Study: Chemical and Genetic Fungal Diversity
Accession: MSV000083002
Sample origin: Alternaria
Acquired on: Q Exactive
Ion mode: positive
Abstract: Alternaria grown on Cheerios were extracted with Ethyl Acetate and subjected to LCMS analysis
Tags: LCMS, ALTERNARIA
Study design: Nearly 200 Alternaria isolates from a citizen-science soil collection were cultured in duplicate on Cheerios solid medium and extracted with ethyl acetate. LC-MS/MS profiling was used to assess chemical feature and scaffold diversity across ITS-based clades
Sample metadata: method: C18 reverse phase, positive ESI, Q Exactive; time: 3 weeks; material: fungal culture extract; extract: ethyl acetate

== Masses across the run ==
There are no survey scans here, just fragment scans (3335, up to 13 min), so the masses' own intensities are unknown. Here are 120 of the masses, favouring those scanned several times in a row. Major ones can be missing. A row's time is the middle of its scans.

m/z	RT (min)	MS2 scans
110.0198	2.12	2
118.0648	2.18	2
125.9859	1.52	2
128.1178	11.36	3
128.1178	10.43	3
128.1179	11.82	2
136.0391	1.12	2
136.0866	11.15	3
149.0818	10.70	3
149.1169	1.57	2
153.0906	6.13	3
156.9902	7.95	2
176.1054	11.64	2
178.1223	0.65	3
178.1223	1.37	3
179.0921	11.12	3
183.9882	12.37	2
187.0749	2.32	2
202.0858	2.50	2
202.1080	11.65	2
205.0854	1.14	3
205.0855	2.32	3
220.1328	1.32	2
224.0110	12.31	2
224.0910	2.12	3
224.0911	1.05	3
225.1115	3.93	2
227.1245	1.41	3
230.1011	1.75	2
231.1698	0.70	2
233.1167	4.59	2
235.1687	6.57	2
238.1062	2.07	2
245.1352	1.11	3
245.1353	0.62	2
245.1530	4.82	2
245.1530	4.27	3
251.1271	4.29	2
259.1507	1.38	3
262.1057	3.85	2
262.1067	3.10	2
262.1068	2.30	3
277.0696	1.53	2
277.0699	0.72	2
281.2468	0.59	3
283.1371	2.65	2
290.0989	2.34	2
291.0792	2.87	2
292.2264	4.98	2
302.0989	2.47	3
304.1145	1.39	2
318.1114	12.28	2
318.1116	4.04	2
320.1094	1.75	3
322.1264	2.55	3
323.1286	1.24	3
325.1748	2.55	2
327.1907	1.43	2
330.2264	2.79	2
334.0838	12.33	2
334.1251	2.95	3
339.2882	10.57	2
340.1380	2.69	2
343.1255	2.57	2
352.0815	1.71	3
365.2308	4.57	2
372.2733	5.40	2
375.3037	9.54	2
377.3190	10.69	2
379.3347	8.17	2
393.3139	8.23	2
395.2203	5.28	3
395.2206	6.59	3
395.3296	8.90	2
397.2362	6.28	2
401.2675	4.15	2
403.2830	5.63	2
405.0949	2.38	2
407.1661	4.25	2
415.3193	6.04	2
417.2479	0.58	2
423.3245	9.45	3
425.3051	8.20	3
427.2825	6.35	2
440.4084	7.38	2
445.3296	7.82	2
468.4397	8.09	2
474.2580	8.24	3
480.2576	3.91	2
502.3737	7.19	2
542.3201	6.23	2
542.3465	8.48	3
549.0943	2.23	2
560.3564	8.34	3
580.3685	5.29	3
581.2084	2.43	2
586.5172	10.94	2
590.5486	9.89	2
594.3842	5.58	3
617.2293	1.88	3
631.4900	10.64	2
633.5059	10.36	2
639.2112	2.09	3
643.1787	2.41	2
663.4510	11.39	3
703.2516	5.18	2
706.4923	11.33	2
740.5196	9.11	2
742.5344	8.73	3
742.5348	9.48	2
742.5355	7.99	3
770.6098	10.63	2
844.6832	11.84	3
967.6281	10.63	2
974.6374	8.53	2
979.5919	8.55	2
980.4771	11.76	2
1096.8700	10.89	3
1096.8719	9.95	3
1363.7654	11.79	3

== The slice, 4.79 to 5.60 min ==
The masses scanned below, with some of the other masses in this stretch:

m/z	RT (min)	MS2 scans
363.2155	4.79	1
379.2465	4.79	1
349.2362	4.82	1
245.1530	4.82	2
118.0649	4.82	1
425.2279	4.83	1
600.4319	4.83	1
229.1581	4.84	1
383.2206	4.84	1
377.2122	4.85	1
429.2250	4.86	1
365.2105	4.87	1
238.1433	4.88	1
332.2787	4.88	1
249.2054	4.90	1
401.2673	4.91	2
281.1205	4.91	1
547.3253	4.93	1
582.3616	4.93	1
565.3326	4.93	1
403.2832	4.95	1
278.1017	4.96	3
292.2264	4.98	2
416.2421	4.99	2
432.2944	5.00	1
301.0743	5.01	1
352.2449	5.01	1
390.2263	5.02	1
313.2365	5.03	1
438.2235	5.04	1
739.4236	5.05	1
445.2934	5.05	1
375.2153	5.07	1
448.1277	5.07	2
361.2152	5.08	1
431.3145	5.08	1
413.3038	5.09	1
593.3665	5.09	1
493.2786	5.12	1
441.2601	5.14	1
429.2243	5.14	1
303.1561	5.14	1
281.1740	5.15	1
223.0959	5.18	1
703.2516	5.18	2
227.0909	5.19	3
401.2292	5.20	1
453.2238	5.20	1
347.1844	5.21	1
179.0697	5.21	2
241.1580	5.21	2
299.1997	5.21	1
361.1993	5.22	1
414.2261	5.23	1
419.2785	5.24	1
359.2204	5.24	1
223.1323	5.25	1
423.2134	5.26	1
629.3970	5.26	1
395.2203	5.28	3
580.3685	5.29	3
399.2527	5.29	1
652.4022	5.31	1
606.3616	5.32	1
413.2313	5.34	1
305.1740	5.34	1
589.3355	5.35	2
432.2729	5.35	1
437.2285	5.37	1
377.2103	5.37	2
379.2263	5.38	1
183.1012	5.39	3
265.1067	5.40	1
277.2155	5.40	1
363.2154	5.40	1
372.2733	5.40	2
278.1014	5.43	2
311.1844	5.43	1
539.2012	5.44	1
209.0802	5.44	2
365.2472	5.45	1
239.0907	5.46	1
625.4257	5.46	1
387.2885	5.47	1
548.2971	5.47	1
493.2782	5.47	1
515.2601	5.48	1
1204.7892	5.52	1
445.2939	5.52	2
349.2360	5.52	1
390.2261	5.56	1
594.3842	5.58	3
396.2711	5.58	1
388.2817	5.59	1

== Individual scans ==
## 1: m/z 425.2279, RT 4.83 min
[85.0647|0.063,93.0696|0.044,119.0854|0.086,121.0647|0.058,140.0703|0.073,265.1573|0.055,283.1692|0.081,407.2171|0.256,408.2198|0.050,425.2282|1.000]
Ion C24H34NaO5+, likely [M+Na]+ of C24H34O5; structure open.
Assigned peaks:
- 425.2282 precursor
- 407.2171 C24H32NaO4+ loss of H2O
- 283.1692 C19H23O2+
- 265.1573 C19H21O+
- 121.0647 C8H9O+
- 119.0854 C9H11+
- 93.0696 C7H9+
- 85.0647 C5H9O+

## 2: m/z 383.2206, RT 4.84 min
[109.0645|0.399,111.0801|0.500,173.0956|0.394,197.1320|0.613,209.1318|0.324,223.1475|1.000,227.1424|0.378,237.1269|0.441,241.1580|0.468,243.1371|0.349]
Composition C24H31O4+; not identified further.
Assigned peaks:
- 243.1371 C16H19O2+
- 241.1580 C17H21O+
- 237.1269 C17H17O+
- 227.1424 C16H19O+
- 223.1475 C17H19+
- 209.1318 C16H17+
- 197.1320 C15H17+
- 173.0956 C12H13O+
- 111.0801 C7H11O+
- 109.0645 C7H9O+

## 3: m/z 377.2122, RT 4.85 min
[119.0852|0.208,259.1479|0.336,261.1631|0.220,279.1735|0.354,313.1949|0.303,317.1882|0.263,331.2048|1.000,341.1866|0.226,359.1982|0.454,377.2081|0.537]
Small ions: 119.0852 C9H11+. Formula: undetermined. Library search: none.

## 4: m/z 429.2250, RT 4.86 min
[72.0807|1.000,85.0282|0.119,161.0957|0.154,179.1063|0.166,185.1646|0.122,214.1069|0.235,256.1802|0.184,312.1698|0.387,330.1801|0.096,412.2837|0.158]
Ion formula probably C23H34NaO6+. This scan alone may not settle the call. Much of the strong signal is not assigned to this ion.

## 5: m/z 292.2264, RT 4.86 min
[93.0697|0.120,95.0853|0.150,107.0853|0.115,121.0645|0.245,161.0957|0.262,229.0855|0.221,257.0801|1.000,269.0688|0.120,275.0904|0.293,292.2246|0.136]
Ion C18H30NO2+, likely [M+NH4]+ of C18H26O2; structure open. Much of the strong signal is not assigned to this ion.

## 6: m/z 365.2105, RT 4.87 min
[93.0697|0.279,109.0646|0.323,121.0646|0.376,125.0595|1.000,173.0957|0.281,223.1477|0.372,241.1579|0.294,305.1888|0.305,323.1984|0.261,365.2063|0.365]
Composition C24H29O3+; not identified further. Another ion of the same compound would help confirm this.
Assigned peaks:
- 365.2063 precursor
- 305.1888 C22H25O+ loss of C2H4O2
- 241.1579 C17H21O+
- 223.1477 C17H19+
- 173.0957 C12H13O+
- 125.0595 C7H9O2+
- 121.0646 C8H9O+
- 109.0646 C7H9O+
- 93.0697 C7H9+

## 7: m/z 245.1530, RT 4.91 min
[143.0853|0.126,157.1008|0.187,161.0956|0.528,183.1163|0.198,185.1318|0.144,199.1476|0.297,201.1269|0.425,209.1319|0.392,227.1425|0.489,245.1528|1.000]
Neutral losses: H2O to 227.1425, 2 H2O to 209.1319, CH2O2 to 199.1476, C2H4O2 to 185.1318. Small ions: 157.1008 C12H13+, 143.0853 C11H11+. Formula: undetermined. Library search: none.

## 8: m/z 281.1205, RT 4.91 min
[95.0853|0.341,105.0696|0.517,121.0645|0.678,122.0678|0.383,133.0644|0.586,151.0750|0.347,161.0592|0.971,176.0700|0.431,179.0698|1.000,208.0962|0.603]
Small ions: 151.0750 C9H11O2+, 121.0645 C8H9O+, 105.0696 C8H9+, 95.0853 C7H11+. Formula: undetermined. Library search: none.

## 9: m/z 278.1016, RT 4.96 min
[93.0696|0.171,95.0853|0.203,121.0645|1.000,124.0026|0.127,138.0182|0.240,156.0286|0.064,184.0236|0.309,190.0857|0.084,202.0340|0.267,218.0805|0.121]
[M+H]+ of C14H15NO5, probably MCA17-1, CC=CC=CC=CC(O)=C1C(=O)NC(CC(=O)O)C1=O.
Assigned peaks:
- 218.0805 C12H12NO3+ loss of C2H4O2
- 190.0857 C11H12NO2+ loss of C3H4O3
- 184.0236 C7H6NO5+ loss of C7H10
- 156.0286 C6H6NO4+
- 138.0182 C6H4NO3+
- 121.0645 C8H9O+
- 95.0853 C7H11+
- 93.0696 C7H9+
Chance of each structure for C14H15NO5 [M+H]+:
- 0.73 MCA17-1, CC=CC=CC=CC(O)=C1C(=O)NC(CC(=O)O)C1=O
- 0.27 none of these

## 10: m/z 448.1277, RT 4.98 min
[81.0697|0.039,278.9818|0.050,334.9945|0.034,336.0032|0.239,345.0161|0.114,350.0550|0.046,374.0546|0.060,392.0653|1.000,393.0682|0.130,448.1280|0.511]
Likely metal adduct ion.

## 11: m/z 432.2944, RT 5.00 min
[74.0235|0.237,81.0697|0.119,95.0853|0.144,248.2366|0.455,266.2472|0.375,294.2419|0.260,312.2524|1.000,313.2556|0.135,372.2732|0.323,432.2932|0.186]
Ion C22H42NO7+, likely [M+H]+ of C22H41NO7; structure open.
Assigned peaks:
- 432.2932 precursor
- 372.2732 C20H38NO5+ loss of C2H4O2
- 312.2524 C18H34NO3+
- 294.2419 C18H32NO2+
- 266.2472 C17H32NO+
- 248.2366 C17H30N+
- 95.0853 C7H11+
- 81.0697 C6H9+
- 74.0235 C2H4NO2+

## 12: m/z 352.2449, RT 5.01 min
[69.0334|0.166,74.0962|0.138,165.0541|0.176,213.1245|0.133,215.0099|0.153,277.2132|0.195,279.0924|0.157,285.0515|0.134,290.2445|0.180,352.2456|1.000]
Ion C18H35NNaO4+, likely [M+Na]+ of C18H35NO4; structure open.
Assigned peaks:
- 352.2456 precursor
- 290.2445 C17H33NNaO+ loss of CH2O3
- 277.2132 C16H30NaO2+ loss of C2H5NO2
- 74.0962 C4H12N+
- 69.0334 C4H5O+

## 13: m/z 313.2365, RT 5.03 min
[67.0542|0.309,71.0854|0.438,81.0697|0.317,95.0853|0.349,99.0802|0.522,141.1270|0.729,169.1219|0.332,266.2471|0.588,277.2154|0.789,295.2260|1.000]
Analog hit: FA 18:1;O2 | [M+H-H2O]+ | delta +15.9949 | +O. Ion formula C18H33O4+. The formula is firmer than the structure.
Assigned peaks:
- 295.2260 C18H31O3+ loss of H2O
- 277.2154 C18H29O2+ loss of 2 H2O
- 169.1219 C10H17O2+
- 99.0802 C6H11O+
- 95.0853 C7H11+
- 81.0697 C6H9+
- 71.0854 C5H11+
- 67.0542 C5H7+

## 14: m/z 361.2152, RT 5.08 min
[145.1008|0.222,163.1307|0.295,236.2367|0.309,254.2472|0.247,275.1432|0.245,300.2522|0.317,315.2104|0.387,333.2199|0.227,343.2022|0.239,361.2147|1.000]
Neutral losses: CO to 333.2199, CH2O2 to 315.2104. Small ions: 145.1008 C11H13+. Formula: undetermined. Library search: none.

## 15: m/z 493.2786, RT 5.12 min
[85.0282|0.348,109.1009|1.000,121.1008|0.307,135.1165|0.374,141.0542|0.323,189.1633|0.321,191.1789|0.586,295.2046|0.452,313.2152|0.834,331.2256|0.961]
Ion C27H41O8+, likely [M+H]+ of C27H40O8; structure open.
Assigned peaks:
- 331.2256 C21H31O3+
- 313.2152 C21H29O2+
- 295.2046 C21H27O+
- 191.1789 C14H23+
- 189.1633 C14H21+
- 141.0542 C7H9O3+
- 135.1165 C10H15+
- 121.1008 C9H13+
- 109.1009 C8H13+
- 85.0282 C4H5O2+

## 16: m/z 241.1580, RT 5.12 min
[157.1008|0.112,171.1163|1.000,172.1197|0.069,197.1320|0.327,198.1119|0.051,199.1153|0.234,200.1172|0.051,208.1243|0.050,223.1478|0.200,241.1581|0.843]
Composition C17H21O+; not identified further.
Assigned peaks:
- 241.1581 precursor
- 223.1478 C17H19+ loss of H2O
- 197.1320 C15H17+ loss of C2H4O
- 171.1163 C13H15+ loss of C4H6O
- 157.1008 C12H13+ loss of C5H8O

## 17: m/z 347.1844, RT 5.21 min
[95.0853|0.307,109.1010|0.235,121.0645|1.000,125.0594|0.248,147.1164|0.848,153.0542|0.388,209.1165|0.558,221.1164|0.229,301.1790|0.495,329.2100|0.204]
Composition C20H27O5+; not identified further.
Assigned peaks:
- 301.1790 C19H25O3+ loss of CH2O2
- 221.1164 C13H17O3+
- 209.1165 C12H17O3+
- 153.0542 C8H9O3+
- 147.1164 C11H15+
- 125.0594 C7H9O2+
- 121.0645 C8H9O+
- 109.1010 C8H13+
- 95.0853 C7H11+

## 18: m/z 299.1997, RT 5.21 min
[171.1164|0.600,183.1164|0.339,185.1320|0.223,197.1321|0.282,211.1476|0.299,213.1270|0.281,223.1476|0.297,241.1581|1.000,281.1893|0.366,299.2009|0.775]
Composition C20H27O2+; not identified further.
Assigned peaks:
- 299.2009 precursor
- 281.1893 C20H25O+ loss of H2O
- 241.1581 C17H21O+ loss of C3H6O
- 223.1476 C17H19+ loss of C3H8O2
- 213.1270 C15H17O+ loss of C5H10O
- 211.1476 C16H19+ loss of C4H8O2
- 197.1321 C15H17+
- 185.1320 C14H17+
- 183.1164 C14H15+
- 171.1164 C13H15+

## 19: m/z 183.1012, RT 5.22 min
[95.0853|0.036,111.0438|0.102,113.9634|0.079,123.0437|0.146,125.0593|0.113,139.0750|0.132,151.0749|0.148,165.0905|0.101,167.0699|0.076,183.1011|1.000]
Composition C10H15O3+; not identified further. May be an in-source fragment.
Assigned peaks:
- 183.1011 precursor
- 167.0699 C9H11O3+ loss of CH4
- 165.0905 C10H13O2+ loss of H2O
- 151.0749 C9H11O2+ loss of CH4O
- 139.0750 C8H11O2+ loss of C2H4O
- 125.0593 C7H9O2+ loss of C3H6O
- 123.0437 C7H7O2+ loss of C3H8O
- 111.0438 C6H7O2+ loss of C4H8O
- 95.0853 C7H11+ loss of C3H4O3

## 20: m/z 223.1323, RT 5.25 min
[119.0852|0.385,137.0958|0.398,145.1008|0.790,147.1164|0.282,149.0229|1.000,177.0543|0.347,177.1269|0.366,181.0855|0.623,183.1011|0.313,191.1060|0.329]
Ion C13H19O3+, likely [M+H]+ of C13H18O3; structure open.
Assigned peaks:
- 191.1060 C12H15O2+ loss of CH4O
- 183.1011 C10H15O3+ loss of C3H4
- 181.0855 C10H13O3+ loss of C3H6
- 177.1269 C12H17O+ loss of CH2O2
- 147.1164 C11H15+ loss of C2H4O3
- 145.1008 C11H13+ loss of C2H6O3
- 137.0958 C9H13O+ loss of C4H6O2
- 119.0852 C9H11+

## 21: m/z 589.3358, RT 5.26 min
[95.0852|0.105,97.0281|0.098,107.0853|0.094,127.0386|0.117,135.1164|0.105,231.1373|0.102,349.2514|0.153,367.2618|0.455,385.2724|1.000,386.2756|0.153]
Ion C33H49O9+, likely [M+H]+ of C33H48O9; structure open.
Assigned peaks:
- 385.2724 C25H37O3+
- 367.2618 C25H35O2+
- 349.2514 C25H33O+
- 231.1373 C15H19O2+
- 135.1164 C10H15+
- 127.0386 C6H7O3+
- 107.0853 C8H11+
- 97.0281 C5H5O2+
- 95.0852 C7H11+

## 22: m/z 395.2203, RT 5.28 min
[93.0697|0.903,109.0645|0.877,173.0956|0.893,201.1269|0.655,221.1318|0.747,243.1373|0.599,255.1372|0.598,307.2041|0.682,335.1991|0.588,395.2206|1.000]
Composition C25H31O4+; not identified further.
Assigned peaks:
- 395.2206 precursor
- 335.1991 C23H27O2+ loss of C2H4O2
- 307.2041 C22H27O+ loss of C3H4O3
- 255.1372 C17H19O2+
- 243.1373 C16H19O2+
- 221.1318 C17H17+
- 201.1269 C14H17O+
- 173.0956 C12H13O+
- 109.0645 C7H9O+
- 93.0697 C7H9+

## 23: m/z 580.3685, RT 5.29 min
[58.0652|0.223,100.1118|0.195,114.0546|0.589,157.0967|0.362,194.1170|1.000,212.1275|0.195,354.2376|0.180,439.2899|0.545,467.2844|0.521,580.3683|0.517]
[M+H]+, C29H49N5O7, CC(C)CC1OC(=O)CCNC(=O)C(C)N(C)C(=O)C(C(C)C)N(C)C(=O)C(C(C)C)NC(=O)C2CCCN2C1=O, destruxin B2 [level 2]. Belongs to Organic acids and derivatives / Peptidomimetics.
Assigned peaks:
- 580.3683 precursor
- 467.2844 C23H39N4O6+
- 439.2899 C22H39N4O5+
- 354.2376 C18H32N3O4+
- 212.1275 C11H18NO3+
- 194.1170 C11H16NO2+
- 157.0967 C7H13N2O2+
- 114.0546 C5H8NO2+
- 58.0652 C3H8N+

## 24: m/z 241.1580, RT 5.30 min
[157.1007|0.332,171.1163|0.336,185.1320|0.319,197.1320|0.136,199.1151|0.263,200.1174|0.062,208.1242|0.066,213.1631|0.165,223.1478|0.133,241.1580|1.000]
Composition C17H21O+; not identified further.
Assigned peaks:
- 241.1580 precursor
- 223.1478 C17H19+ loss of H2O
- 213.1631 C16H21+ loss of CO
- 208.1242 C16H16+•
- 197.1320 C15H17+ loss of C2H4O
- 185.1320 C14H17+ loss of C3H4O
- 171.1163 C13H15+ loss of C4H6O
- 157.1007 C12H13+ loss of C5H8O

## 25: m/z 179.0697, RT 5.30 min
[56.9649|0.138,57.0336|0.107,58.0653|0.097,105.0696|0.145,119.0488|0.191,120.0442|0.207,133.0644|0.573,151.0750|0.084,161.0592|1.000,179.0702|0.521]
Ion C10H11O3+, likely [M+H]+ of C10H10O3; structure open.
Assigned peaks:
- 179.0702 precursor
- 161.0592 C10H9O2+ loss of H2O
- 151.0750 C9H11O2+ loss of CO
- 133.0644 C9H9O+ loss of CH2O2
- 119.0488 C8H7O+ loss of C2H4O2
- 105.0696 C8H9+ loss of C2H2O3
- 57.0336 C3H5O+

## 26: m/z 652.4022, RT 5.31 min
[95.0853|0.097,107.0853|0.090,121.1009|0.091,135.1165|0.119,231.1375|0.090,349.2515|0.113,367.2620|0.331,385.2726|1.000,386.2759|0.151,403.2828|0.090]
Small ions: 135.1165 C10H15+, 121.1009 C9H13+, 107.0853 C8H11+, 95.0853 C7H11+. Candidate ion formulas, none certain: C35H58NO10+, score 0.15. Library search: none.

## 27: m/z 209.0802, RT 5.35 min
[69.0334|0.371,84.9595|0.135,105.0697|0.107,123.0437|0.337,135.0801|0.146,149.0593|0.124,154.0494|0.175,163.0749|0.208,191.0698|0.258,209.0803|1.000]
Formula only (level 4): ion C11H13O4+; adduct uncertain.
Assigned peaks:
- 209.0803 precursor
- 191.0698 C11H11O3+ loss of H2O
- 163.0749 C10H11O2+ loss of CH2O2
- 149.0593 C9H9O2+ loss of C2H4O2
- 135.0801 C9H11O+ loss of C2H2O3
- 123.0437 C7H7O2+ loss of C4H6O2
- 105.0697 C8H9+
- 69.0334 C4H5O+

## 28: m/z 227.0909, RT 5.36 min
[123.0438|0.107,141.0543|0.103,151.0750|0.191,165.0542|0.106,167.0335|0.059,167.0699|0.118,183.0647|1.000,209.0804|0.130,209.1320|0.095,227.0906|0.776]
Ion C11H15O5+, likely [M+H]+ of C11H14O5; structure open.
Assigned peaks:
- 227.0906 precursor
- 209.0804 C11H13O4+ loss of H2O
- 183.0647 C9H11O4+ loss of C2H4O
- 167.0699 C9H11O3+ loss of C2H4O2
- 167.0335 C8H7O4+ loss of C3H8O
- 165.0542 C9H9O3+ loss of C2H6O2
- 151.0750 C9H11O2+ loss of C2H4O3
- 141.0543 C7H9O3+ loss of C4H6O2
- 123.0438 C7H7O2+
Chance of each structure for C11H14O5 [M+H]+:
- 0.21 pyrenocine B, COc1cc(=O)oc(C)c1C(=O)CC(C)O
- 0.09 Isochlamydosporol, COc1cc(=O)oc2c1C(O)OC(C)C2C
- 0.70 none of these

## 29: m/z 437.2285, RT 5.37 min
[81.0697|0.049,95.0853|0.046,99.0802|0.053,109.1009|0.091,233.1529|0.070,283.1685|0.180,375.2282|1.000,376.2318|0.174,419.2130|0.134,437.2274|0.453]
Ion C25H34NaO5+, likely [M+Na]+ of C25H34O5; structure open.
Assigned peaks:
- 437.2274 precursor
- 375.2282 C24H32NaO2+ loss of CH2O3
- 283.1685 C19H23O2+
- 233.1529 C15H21O2+
- 109.1009 C8H13+
- 99.0802 C6H11O+
- 95.0853 C7H11+
- 81.0697 C6H9+

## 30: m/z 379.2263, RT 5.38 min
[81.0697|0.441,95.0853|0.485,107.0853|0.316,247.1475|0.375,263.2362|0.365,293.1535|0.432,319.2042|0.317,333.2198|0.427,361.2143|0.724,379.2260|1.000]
Ion formula probably C25H31O3+.
Assigned peaks:
- 379.2260 precursor
- 361.2143 C25H29O2+ loss of H2O
- 333.2198 C24H29O+ loss of CH2O2
- 319.2042 C23H27O+ loss of C2H4O2
- 293.1535 C20H21O2+ loss of C5H10O
- 247.1475 C19H19+
- 107.0853 C8H11+
- 95.0853 C7H11+
- 81.0697 C6H9+

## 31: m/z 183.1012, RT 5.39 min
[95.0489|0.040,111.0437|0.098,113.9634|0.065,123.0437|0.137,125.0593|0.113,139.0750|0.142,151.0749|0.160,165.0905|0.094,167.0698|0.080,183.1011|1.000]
Composition C10H15O3+; not identified further.
Assigned peaks:
- 183.1011 precursor
- 167.0698 C9H11O3+ loss of CH4
- 165.0905 C10H13O2+ loss of H2O
- 151.0749 C9H11O2+ loss of CH4O
- 139.0750 C8H11O2+ loss of C2H4O
- 125.0593 C7H9O2+ loss of C3H6O
- 123.0437 C7H7O2+ loss of C3H8O
- 111.0437 C6H7O2+ loss of C4H8O
- 95.0489 C6H7O+ loss of C4H8O2

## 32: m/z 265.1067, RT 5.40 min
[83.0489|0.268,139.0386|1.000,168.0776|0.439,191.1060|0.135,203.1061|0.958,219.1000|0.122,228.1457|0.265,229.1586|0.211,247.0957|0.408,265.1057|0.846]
Ion C14H17O5+, likely [M+H]+ of C14H16O5; structure open.
Assigned peaks:
- 265.1057 precursor
- 247.0957 C14H15O4+ loss of H2O
- 203.1061 C13H15O2+ loss of CH2O3
- 191.1060 C12H15O2+ loss of C2H2O3
- 168.0776 C9H12O3+•
- 139.0386 C7H7O3+
- 83.0489 C5H7O+
Chance of each structure for C14H16O5 [M+H]+:
- 0.31 COc1cc(C(C)C2OC(=O)C=C2C)oc(=O)c1C
- 0.69 none of these

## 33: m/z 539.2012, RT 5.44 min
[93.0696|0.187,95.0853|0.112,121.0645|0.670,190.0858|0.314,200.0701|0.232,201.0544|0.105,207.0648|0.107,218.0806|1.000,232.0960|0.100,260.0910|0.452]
Small ions: 121.0645 C8H9O+, 95.0853 C7H11+, 93.0696 C7H9+. Candidate ion formulas, none certain: C28H31N2O9+, score 0.49. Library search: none.

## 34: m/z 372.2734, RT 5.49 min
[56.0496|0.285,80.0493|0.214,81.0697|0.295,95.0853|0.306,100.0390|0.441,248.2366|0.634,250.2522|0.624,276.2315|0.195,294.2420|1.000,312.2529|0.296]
Composition C20H38NO5+; not identified further. Class: Carboxylic acids and derivatives.
Assigned peaks:
- 312.2529 C18H34NO3+ loss of C2H4O2
- 294.2420 C18H32NO2+ loss of C2H6O3
- 276.2315 C18H30NO+
- 250.2522 C17H32N+
- 248.2366 C17H30N+
- 100.0390 C4H6NO2+
- 95.0853 C7H11+
- 81.0697 C6H9+
- 80.0493 C5H6N+
- 56.0496 C3H6N+

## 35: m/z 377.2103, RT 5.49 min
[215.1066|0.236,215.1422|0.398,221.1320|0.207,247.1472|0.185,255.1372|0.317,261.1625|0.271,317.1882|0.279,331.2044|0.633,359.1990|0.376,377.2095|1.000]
Composition C25H29O3+; not identified further.
Assigned peaks:
- 377.2095 precursor
- 359.1990 C25H27O2+ loss of H2O
- 331.2044 C24H27O+ loss of CH2O2
- 317.1882 C23H25O+ loss of C2H4O2
- 261.1625 C20H21+
- 255.1372 C17H19O2+
- 247.1472 C19H19+
- 221.1320 C17H17+
- 215.1422 C15H19O+
- 215.1066 C14H15O2+

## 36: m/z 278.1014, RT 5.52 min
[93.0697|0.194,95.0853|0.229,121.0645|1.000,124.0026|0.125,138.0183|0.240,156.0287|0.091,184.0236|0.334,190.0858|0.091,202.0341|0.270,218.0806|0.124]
[M+H]+ of C14H15NO5, probably MCA17-1, CC=CC=CC=CC(O)=C1C(=O)NC(CC(=O)O)C1=O.
Assigned peaks:
- 218.0806 C12H12NO3+ loss of C2H4O2
- 190.0858 C11H12NO2+ loss of C3H4O3
- 184.0236 C7H6NO5+ loss of C7H10
- 156.0287 C6H6NO4+
- 138.0183 C6H4NO3+
- 121.0645 C8H9O+
- 95.0853 C7H11+
- 93.0697 C7H9+
Chance of each structure for C14H15NO5 [M+H]+:
- 0.74 MCA17-1, CC=CC=CC=CC(O)=C1C(=O)NC(CC(=O)O)C1=O
- 0.26 none of these

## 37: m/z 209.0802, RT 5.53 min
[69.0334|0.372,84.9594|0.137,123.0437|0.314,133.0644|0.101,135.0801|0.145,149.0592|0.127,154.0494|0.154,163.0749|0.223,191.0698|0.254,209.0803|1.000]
Level 4: C11H13O4+.
Assigned peaks:
- 209.0803 precursor
- 191.0698 C11H11O3+ loss of H2O
- 163.0749 C10H11O2+ loss of CH2O2
- 149.0592 C9H9O2+ loss of C2H4O2
- 135.0801 C9H11O+ loss of C2H2O3
- 133.0644 C9H9O+ loss of C2H4O3
- 123.0437 C7H7O2+ loss of C4H6O2
- 69.0334 C4H5O+

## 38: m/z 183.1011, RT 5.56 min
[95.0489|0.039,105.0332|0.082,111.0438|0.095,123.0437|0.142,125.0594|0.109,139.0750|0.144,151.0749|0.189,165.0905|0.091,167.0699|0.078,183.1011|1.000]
Composition C10H15O3+; not identified further.
Assigned peaks:
- 183.1011 precursor
- 167.0699 C9H11O3+ loss of CH4
- 165.0905 C10H13O2+ loss of H2O
- 151.0749 C9H11O2+ loss of CH4O
- 139.0750 C8H11O2+ loss of C2H4O
- 125.0594 C7H9O2+ loss of C3H6O
- 123.0437 C7H7O2+ loss of C3H8O
- 111.0438 C6H7O2+ loss of C4H8O
- 105.0332 C7H5O+
- 95.0489 C6H7O+ loss of C4H8O2

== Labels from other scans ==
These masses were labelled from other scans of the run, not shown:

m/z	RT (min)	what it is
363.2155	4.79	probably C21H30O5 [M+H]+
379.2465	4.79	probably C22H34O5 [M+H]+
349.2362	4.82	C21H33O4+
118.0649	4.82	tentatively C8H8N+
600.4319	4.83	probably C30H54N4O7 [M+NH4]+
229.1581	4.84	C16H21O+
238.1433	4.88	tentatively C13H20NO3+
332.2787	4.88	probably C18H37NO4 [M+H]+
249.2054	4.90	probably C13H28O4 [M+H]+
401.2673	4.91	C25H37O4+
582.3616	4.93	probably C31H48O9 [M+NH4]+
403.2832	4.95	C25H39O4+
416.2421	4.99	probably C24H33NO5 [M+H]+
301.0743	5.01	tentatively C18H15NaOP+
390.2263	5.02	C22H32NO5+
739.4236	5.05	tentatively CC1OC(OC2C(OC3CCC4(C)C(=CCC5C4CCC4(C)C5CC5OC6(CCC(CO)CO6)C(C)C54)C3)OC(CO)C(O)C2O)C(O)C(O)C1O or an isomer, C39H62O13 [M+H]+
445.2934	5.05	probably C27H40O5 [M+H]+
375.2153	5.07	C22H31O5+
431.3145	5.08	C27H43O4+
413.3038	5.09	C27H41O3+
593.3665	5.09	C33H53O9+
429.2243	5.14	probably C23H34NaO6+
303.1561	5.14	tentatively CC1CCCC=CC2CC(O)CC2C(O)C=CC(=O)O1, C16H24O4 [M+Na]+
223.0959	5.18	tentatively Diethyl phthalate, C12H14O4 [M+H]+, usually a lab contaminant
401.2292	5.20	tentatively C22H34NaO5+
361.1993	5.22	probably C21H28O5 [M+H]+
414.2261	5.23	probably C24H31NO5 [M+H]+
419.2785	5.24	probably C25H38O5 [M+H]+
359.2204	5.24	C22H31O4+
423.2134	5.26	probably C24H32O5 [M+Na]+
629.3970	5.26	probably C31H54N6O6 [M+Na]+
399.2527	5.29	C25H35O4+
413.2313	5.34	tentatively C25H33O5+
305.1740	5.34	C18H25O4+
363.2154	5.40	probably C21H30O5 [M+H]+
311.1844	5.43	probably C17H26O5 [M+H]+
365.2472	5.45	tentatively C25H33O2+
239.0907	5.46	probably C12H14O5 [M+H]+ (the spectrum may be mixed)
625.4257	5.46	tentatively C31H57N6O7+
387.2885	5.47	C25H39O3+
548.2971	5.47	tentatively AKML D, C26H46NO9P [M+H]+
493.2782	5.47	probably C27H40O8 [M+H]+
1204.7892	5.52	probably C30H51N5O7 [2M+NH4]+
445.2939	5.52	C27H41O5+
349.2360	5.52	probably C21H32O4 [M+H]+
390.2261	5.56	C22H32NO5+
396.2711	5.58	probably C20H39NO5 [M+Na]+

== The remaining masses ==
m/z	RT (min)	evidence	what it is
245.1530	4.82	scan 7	unassigned
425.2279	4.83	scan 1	probably C24H34O5 [M+Na]+
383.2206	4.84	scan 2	C24H31O4+
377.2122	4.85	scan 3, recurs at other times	unassigned (perhaps background, or a peak's tail)
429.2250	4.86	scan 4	tentatively C23H34NaO6+ (the spectrum may be mixed)
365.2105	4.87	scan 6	probably C24H29O3+
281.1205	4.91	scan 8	unassigned
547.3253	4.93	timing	probably [M+H-H2O]+ of the molecule that gives 582.3616 (C31H48O9)
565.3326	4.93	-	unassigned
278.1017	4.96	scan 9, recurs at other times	likely MCA17-1, C14H15NO5 [M+H]+ (perhaps background, or a peak's tail)
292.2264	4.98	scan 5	probably C18H26O2 [M+NH4]+ (the spectrum may be mixed)
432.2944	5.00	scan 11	probably C22H41NO7 [M+H]+
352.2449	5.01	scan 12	probably C18H35NO4 [M+Na]+
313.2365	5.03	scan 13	C18H33O4+
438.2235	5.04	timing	probably [M+Na]+ of the molecule that gives 416.2421 (C24H33NO5)
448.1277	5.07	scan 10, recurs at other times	probably a metal adduct ion (perhaps background, or a peak's tail)
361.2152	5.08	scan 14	unassigned
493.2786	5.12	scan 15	probably C27H40O8 [M+H]+
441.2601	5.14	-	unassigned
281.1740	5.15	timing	probably [M+H]+ of the molecule that gives 303.1561 (tentatively CC1CCCC=CC2CC(O)CC2C(O)C=CC(=O)O1)
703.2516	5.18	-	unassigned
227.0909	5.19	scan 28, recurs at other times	probably C11H14O5 [M+H]+ (perhaps background, or a peak's tail)
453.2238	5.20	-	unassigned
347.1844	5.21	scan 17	C20H27O5+
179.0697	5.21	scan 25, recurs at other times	probably C10H10O3 [M+H]+ (perhaps background, or a peak's tail)
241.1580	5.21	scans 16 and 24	C17H21O+
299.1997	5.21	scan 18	C20H27O2+
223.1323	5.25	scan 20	probably C13H18O3 [M+H]+
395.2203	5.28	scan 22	C25H31O4+
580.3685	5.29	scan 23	putatively destruxin B2, C29H49N5O7 [M+H]+
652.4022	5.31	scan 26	unassigned
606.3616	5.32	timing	probably [M+NH4]+ of the molecule that gives 589.3355 (C33H48O9)
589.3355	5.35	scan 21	probably C33H48O9 [M+H]+
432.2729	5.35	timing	probably [M+NH4]+ of the molecule that gives 437.2285 (C25H34O5)
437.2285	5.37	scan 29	probably C25H34O5 [M+Na]+
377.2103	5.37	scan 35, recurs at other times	C25H29O3+ (perhaps background, or a peak's tail)
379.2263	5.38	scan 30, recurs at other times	tentatively C25H31O3+ (perhaps background, or a peak's tail)
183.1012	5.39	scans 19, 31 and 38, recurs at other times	C10H15O3+ (perhaps background, or a peak's tail)
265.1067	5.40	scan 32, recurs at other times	probably C14H16O5 [M+H]+ (perhaps background, or a peak's tail)
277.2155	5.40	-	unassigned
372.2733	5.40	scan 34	C20H38NO5+
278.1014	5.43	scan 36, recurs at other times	likely MCA17-1, C14H15NO5 [M+H]+ (perhaps background, or a peak's tail)
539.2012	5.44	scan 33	unassigned
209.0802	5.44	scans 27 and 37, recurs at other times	C11H13O4+ (perhaps background, or a peak's tail)
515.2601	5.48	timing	probably [M+Na]+ of the molecule that gives 493.2782 (C27H40O8)
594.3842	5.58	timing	probably [M+H]+ of the molecule that gives 1204.7892 (C30H51N5O7)
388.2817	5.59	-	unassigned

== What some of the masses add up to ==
- At 4.93 min, 2 masses probably come from one molecule, C31H48O9: 582.3616 [M+NH4]+ and 547.3253 [M+H-H2O]+.
- At 4.99 min, 2 masses probably come from one molecule, C24H33NO5: 416.2421 [M+H]+ and 438.2235 [M+Na]+.
- At 5.14 min, 2 masses probably come from one molecule, tentatively CC1CCCC=CC2CC(O)CC2C(O)C=CC(=O)O1 (C16H24O4): 303.1561 [M+Na]+ and 281.1740 [M+H]+.
- At 5.35 min, 2 masses probably come from one molecule, C33H48O9: 589.3355 [M+H]+ and 606.3616 [M+NH4]+.
- At 5.37 min, 2 masses probably come from one molecule, C25H34O5: 437.2285 [M+Na]+ and 432.2729 [M+NH4]+.
- At 5.47 min, 2 masses probably come from one molecule, C27H40O8: 493.2782 [M+H]+ and 515.2601 [M+Na]+.
- At 5.52 min, 2 masses probably come from one molecule, C30H51N5O7: 1204.7892 [2M+NH4]+ and 594.3842 [M+H]+.